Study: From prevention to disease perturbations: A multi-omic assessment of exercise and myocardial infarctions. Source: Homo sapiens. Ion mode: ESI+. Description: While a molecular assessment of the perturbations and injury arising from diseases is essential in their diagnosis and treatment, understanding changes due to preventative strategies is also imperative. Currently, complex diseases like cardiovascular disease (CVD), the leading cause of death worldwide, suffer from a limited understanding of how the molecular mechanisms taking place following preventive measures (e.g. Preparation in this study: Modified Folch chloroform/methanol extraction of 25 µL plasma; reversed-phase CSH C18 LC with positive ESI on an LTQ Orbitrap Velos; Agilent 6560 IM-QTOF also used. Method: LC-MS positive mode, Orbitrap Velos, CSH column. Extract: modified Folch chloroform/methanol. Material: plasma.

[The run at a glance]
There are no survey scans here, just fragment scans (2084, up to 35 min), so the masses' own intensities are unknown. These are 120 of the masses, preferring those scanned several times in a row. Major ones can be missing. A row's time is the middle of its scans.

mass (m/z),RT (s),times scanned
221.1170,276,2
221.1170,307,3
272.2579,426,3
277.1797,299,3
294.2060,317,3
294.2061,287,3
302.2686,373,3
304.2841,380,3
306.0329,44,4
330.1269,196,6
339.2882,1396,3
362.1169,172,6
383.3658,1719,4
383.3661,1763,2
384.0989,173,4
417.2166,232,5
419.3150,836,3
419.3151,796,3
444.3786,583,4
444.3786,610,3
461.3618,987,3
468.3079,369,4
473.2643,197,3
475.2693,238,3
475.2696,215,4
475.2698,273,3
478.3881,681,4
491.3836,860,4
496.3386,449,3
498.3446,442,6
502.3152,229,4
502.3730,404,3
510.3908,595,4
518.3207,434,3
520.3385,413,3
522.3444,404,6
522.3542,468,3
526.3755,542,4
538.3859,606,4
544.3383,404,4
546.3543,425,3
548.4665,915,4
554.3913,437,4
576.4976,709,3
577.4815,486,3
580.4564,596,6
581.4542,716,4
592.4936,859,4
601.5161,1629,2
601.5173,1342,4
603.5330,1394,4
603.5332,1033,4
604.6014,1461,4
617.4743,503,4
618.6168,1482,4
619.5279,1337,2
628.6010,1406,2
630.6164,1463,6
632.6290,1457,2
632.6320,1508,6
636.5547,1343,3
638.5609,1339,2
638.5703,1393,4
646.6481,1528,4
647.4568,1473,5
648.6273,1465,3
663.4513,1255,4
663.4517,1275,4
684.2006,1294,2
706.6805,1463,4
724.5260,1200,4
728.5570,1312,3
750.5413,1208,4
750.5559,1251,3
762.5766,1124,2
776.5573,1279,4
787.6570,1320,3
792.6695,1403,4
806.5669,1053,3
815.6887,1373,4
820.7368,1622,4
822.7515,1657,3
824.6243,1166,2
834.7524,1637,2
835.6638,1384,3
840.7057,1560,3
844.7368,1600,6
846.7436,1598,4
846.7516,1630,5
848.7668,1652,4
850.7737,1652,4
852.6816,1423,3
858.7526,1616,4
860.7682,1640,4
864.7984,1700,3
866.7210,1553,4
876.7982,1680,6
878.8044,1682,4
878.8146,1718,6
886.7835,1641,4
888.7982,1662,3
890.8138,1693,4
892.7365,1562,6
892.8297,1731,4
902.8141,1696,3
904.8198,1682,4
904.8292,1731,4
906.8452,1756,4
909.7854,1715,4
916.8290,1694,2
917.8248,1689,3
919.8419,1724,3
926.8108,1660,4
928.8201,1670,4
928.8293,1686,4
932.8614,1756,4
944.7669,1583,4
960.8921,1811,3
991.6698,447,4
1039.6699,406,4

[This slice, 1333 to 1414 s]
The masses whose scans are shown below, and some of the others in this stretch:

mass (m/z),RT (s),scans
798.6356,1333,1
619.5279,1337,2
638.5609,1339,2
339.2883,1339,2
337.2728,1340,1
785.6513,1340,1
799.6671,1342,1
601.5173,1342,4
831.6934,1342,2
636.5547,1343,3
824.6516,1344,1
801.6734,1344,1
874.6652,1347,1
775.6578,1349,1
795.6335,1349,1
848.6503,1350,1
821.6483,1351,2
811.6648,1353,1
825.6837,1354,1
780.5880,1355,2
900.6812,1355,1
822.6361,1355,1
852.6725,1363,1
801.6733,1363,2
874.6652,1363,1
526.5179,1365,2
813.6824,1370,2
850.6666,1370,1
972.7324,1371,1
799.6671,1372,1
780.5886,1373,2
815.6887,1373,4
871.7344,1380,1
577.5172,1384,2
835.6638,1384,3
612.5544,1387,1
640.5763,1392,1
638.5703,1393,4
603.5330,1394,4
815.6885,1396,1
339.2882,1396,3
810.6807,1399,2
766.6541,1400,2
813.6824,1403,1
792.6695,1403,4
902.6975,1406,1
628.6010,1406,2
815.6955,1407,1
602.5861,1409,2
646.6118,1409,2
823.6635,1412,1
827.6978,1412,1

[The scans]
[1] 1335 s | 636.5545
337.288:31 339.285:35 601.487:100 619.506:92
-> Ion formula C39H74NO5+; adduct and structure open. This scan alone may not settle the call. Much of the strong signal is not assigned to this ion.

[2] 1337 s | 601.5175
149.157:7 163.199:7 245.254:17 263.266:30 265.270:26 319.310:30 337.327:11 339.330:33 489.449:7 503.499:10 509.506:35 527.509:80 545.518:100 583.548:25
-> Ion formula probably C39H69O4+. This scan alone may not settle the call. Much of the strong signal is not assigned to this ion.

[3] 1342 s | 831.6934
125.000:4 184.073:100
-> C47H96N2O7P+; most likely C47H95N2O7P as [M+H]+. No structure assigned.
Peak formulas, by exact mass: m/z 184.073 C5H15NO4P+

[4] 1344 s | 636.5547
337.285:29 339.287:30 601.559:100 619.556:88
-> Ion formula probably C39H74NO5+. This scan alone may not settle the call. Much of the strong signal is not assigned to this ion.

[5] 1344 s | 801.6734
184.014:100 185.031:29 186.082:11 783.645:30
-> Ion formula probably C46H92N2O6P+. What was isolated is the M+2 isotope of that ion.

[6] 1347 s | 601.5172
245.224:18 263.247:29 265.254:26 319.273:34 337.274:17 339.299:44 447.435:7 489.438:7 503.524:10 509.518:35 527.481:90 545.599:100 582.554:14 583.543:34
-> Ion formula probably C39H69O4+. Much of the strong signal is not assigned to this ion.

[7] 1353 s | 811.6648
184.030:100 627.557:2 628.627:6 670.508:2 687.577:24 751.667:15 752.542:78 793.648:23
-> Ion formula probably C47H92N2O6P+. This scan alone may not settle the call.

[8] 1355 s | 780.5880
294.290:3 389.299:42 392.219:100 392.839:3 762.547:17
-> Ion formula probably C45H83NO7P+.
Peak formulas, by exact mass: m/z 392.219 C18H35NO6P+

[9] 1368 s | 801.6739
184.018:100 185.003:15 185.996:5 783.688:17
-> Ion formula probably C46H92N2O6P+. What was isolated is the M+2 isotope of that ion.

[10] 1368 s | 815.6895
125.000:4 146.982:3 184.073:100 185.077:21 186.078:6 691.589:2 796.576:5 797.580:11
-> Tentatively the lipid SM 42:2;O2 (C47H93N2O6P, [M+H]+). What was isolated is the M+2 isotope of that ion.

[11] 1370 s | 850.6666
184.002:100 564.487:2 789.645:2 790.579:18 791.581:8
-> Likely the lipid PC O-42:5 (C50H92NO7P, [M+H]+). This scan alone may not settle the call.

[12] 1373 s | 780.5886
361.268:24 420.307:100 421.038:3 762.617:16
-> Ion formula probably C45H83NO7P+.

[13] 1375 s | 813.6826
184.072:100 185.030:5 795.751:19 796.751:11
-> Ion formula C47H94N2O6P+; adduct and structure open.

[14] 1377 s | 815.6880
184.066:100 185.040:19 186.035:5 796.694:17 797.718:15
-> Ion formula probably C47H94N2O6P+. What was isolated is the M+2 isotope of that ion.

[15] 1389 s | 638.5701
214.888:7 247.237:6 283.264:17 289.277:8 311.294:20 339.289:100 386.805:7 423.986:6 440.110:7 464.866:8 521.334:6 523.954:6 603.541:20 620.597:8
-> C39H76NO5+; most likely C39H72O5 as [M+NH4]+. No structure assigned. Class: Glycerolipids. This scan alone may not settle the call.
Peak formulas, by exact mass: m/z 283.264 C18H35O2+ | m/z 311.294 C20H39O2+ | m/z 339.289 C21H39O3+

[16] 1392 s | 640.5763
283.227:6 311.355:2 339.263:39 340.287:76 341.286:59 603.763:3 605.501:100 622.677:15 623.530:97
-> Ion formula probably C39H76NO5+. What was isolated is the M+2 isotope of that ion.

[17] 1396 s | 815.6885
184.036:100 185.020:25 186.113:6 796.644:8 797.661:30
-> Ion formula probably C47H94N2O6P+. What was isolated is the M+2 isotope of that ion.

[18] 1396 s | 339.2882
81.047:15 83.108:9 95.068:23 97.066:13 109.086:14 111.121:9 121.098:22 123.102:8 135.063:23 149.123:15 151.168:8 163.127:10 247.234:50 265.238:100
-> Ion formula C21H39O3+; adduct and structure open. This scan alone may not settle the call. Much of the strong signal is not assigned to this ion.

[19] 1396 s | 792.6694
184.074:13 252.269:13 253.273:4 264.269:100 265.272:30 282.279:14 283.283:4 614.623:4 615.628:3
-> Tentatively the lipid HexCer 42:2;O2 (C48H91NO8, [M+H-H2O]+).
Peak formulas, by exact mass: m/z 252.269 C17H34N+ | m/z 264.269 C18H34N+ | m/z 282.279 C18H36NO+

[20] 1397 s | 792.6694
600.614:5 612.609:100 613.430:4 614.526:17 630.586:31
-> Tentatively the lipid HexCer 42:2;O2 (C48H91NO8, [M+H-H2O]+).
Peak formulas, by exact mass: m/z 612.609 C42H78NO+ | m/z 614.526 C40H70O4+•

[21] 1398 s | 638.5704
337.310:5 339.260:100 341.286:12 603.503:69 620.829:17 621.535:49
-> Likely inorganic or metal-containing ion.

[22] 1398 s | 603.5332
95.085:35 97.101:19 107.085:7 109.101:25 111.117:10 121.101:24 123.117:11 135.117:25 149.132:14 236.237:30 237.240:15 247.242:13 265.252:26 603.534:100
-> C39H71O4+; most likely C39H72O5 as [M+H-H2O]+. No structure assigned. Class: Glycerolipids.
Peak formulas, by exact mass: m/z 95.085 C7H11+ | m/z 97.101 C7H13+ | m/z 107.085 C8H11+ | m/z 109.101 C8H13+ | m/z 111.117 C8H15+ | m/z 121.101 C9H13+ | m/z 123.117 C9H15+ | m/z 135.117 C10H15+ | m/z 149.132 C11H17+ | m/z 247.242 C18H31+ | m/z 265.252 C18H33O+ | m/z 603.534 precursor

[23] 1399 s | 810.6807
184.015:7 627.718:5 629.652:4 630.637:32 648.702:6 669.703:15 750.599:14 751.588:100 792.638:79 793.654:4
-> Ion formula C48H92NO8+; adduct and structure open. This scan alone may not settle the call. Much of the strong signal is not assigned to this ion.

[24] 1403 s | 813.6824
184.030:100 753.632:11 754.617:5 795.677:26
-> Tentatively the lipid SM 42:2;O2 (C47H93N2O6P, [M+H]+). This scan alone may not settle the call.

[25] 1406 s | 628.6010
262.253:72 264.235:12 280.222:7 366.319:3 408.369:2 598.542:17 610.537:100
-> Ion formula probably C42H78NO2+. Much of the strong signal is not assigned to this ion.

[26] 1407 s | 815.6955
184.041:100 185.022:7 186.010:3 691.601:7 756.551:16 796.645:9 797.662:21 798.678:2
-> Ion formula probably C47H96N2O6P+. This scan alone may not settle the call.

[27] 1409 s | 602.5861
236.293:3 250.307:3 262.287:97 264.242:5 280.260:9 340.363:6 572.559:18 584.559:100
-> Ion formula C40H76NO2+; adduct and structure open. This scan alone may not settle the call. Much of the strong signal is not assigned to this ion.

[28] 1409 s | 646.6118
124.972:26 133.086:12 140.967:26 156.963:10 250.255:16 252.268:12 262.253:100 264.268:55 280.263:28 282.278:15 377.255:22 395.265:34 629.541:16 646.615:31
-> Level 3: Cer 42:3;O2 | C42H79NO3 | [M+H]+.
Peak formulas, by exact mass: m/z 252.268 C17H34N+ | m/z 262.253 C18H32N+ | m/z 264.268 C18H34N+ | m/z 280.263 C18H34NO+ | m/z 282.278 C18H36NO+ | m/z 646.615 precursor

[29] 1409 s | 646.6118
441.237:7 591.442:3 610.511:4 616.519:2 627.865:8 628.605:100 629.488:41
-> Likely the lipid Cer 42:3;O2 (C42H79NO3, [M+H]+).
Peak formulas, by exact mass: m/z 628.605 C42H78NO2+ (H2O lost)

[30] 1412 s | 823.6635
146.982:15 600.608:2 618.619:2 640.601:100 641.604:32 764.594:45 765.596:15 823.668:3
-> C46H93N2NaO6P+; most likely C46H93N2O6P as [M+Na]+. No structure assigned. Class: Sphingolipids.
Peak formulas, by exact mass: m/z 146.982 C2H5NaO4P+ | m/z 764.594 C43H84NNaO6P+ (C3H9N lost) | m/z 823.668 precursor

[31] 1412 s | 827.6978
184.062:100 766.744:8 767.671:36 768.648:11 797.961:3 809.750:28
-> Tentatively the lipid SM 43:2;O2 (C48H95N2O6P, [M+H]+). This scan alone may not settle the call.
Peak formulas, by exact mass: m/z 184.062 C11H8N2O+•

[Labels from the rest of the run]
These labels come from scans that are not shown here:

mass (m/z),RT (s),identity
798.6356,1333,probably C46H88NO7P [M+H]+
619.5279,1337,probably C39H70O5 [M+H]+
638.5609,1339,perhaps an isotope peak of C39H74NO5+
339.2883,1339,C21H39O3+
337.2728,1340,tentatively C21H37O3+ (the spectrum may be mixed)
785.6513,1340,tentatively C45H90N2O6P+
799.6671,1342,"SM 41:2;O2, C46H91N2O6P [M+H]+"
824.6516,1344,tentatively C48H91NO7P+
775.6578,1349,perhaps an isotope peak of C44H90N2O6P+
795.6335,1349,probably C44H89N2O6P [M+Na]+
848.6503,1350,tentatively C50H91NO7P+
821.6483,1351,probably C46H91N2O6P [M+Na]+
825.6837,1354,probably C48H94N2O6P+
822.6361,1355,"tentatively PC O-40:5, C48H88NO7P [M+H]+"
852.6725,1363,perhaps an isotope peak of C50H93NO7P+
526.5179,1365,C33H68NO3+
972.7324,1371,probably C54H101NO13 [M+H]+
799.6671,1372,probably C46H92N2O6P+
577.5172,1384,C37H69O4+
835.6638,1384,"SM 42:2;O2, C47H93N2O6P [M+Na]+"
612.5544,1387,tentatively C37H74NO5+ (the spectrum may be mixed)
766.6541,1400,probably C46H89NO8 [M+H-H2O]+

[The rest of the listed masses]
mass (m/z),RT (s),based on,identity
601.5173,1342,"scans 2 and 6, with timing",probably [M+H-H2O]+ of the molecule that gives 619.5279 (C39H70O5)
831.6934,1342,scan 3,probably C47H95N2O7P [M+H]+
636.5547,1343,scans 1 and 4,probably C39H74NO5+ (the spectrum may be mixed)
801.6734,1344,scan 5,perhaps an isotope peak of C46H92N2O6P+
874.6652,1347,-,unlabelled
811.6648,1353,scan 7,tentatively C47H92N2O6P+
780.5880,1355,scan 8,tentatively C45H83NO7P+
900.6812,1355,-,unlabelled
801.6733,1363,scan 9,perhaps an isotope peak of C46H92N2O6P+
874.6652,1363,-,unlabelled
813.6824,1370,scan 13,probably C47H94N2O6P+
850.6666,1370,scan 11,"likely PC O-42:5, C50H92NO7P [M+H]+"
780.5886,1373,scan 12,tentatively C45H83NO7P+
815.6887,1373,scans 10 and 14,perhaps an isotope peak of C47H94N2O6P+
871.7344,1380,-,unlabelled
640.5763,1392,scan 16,perhaps an isotope peak of C39H76NO5+
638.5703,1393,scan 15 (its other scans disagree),probably C39H72O5 [M+NH4]+
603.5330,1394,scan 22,probably C39H72O5 [M+H-H2O]+
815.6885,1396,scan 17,perhaps an isotope peak of C47H94N2O6P+
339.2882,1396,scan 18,probably C21H39O3+ (the spectrum may be mixed)
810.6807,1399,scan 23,probably C48H92NO8+ (the spectrum may be mixed)
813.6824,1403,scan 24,"tentatively SM 42:2;O2, C47H93N2O6P [M+H]+"
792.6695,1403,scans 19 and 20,"tentatively HexCer 42:2;O2, C48H91NO8 [M+H-H2O]+"
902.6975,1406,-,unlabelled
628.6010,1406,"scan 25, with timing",probably [M+H-H2O]+ of the molecule that gives 646.6118 (Cer 42:3;O2)
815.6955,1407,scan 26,tentatively C47H96N2O6P+
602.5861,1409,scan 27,probably C40H76NO2+ (the spectrum may be mixed)
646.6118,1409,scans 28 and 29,"Cer 42:3;O2, C42H79NO3 [M+H]+"
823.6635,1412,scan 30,probably C46H93N2O6P [M+Na]+
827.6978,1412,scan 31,"tentatively SM 43:2;O2, C48H95N2O6P [M+H]+"

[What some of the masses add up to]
- At 1337 s, 2 masses probably come from one molecule, C39H70O5: 619.5279 [M+H]+ and 601.5173 [M+H-H2O]+.
- At 1409 s, 2 masses probably come from one molecule, Cer 42:3;O2 (C42H79NO3): 646.6118 [M+H]+ and 628.6010 [M+H-H2O]+.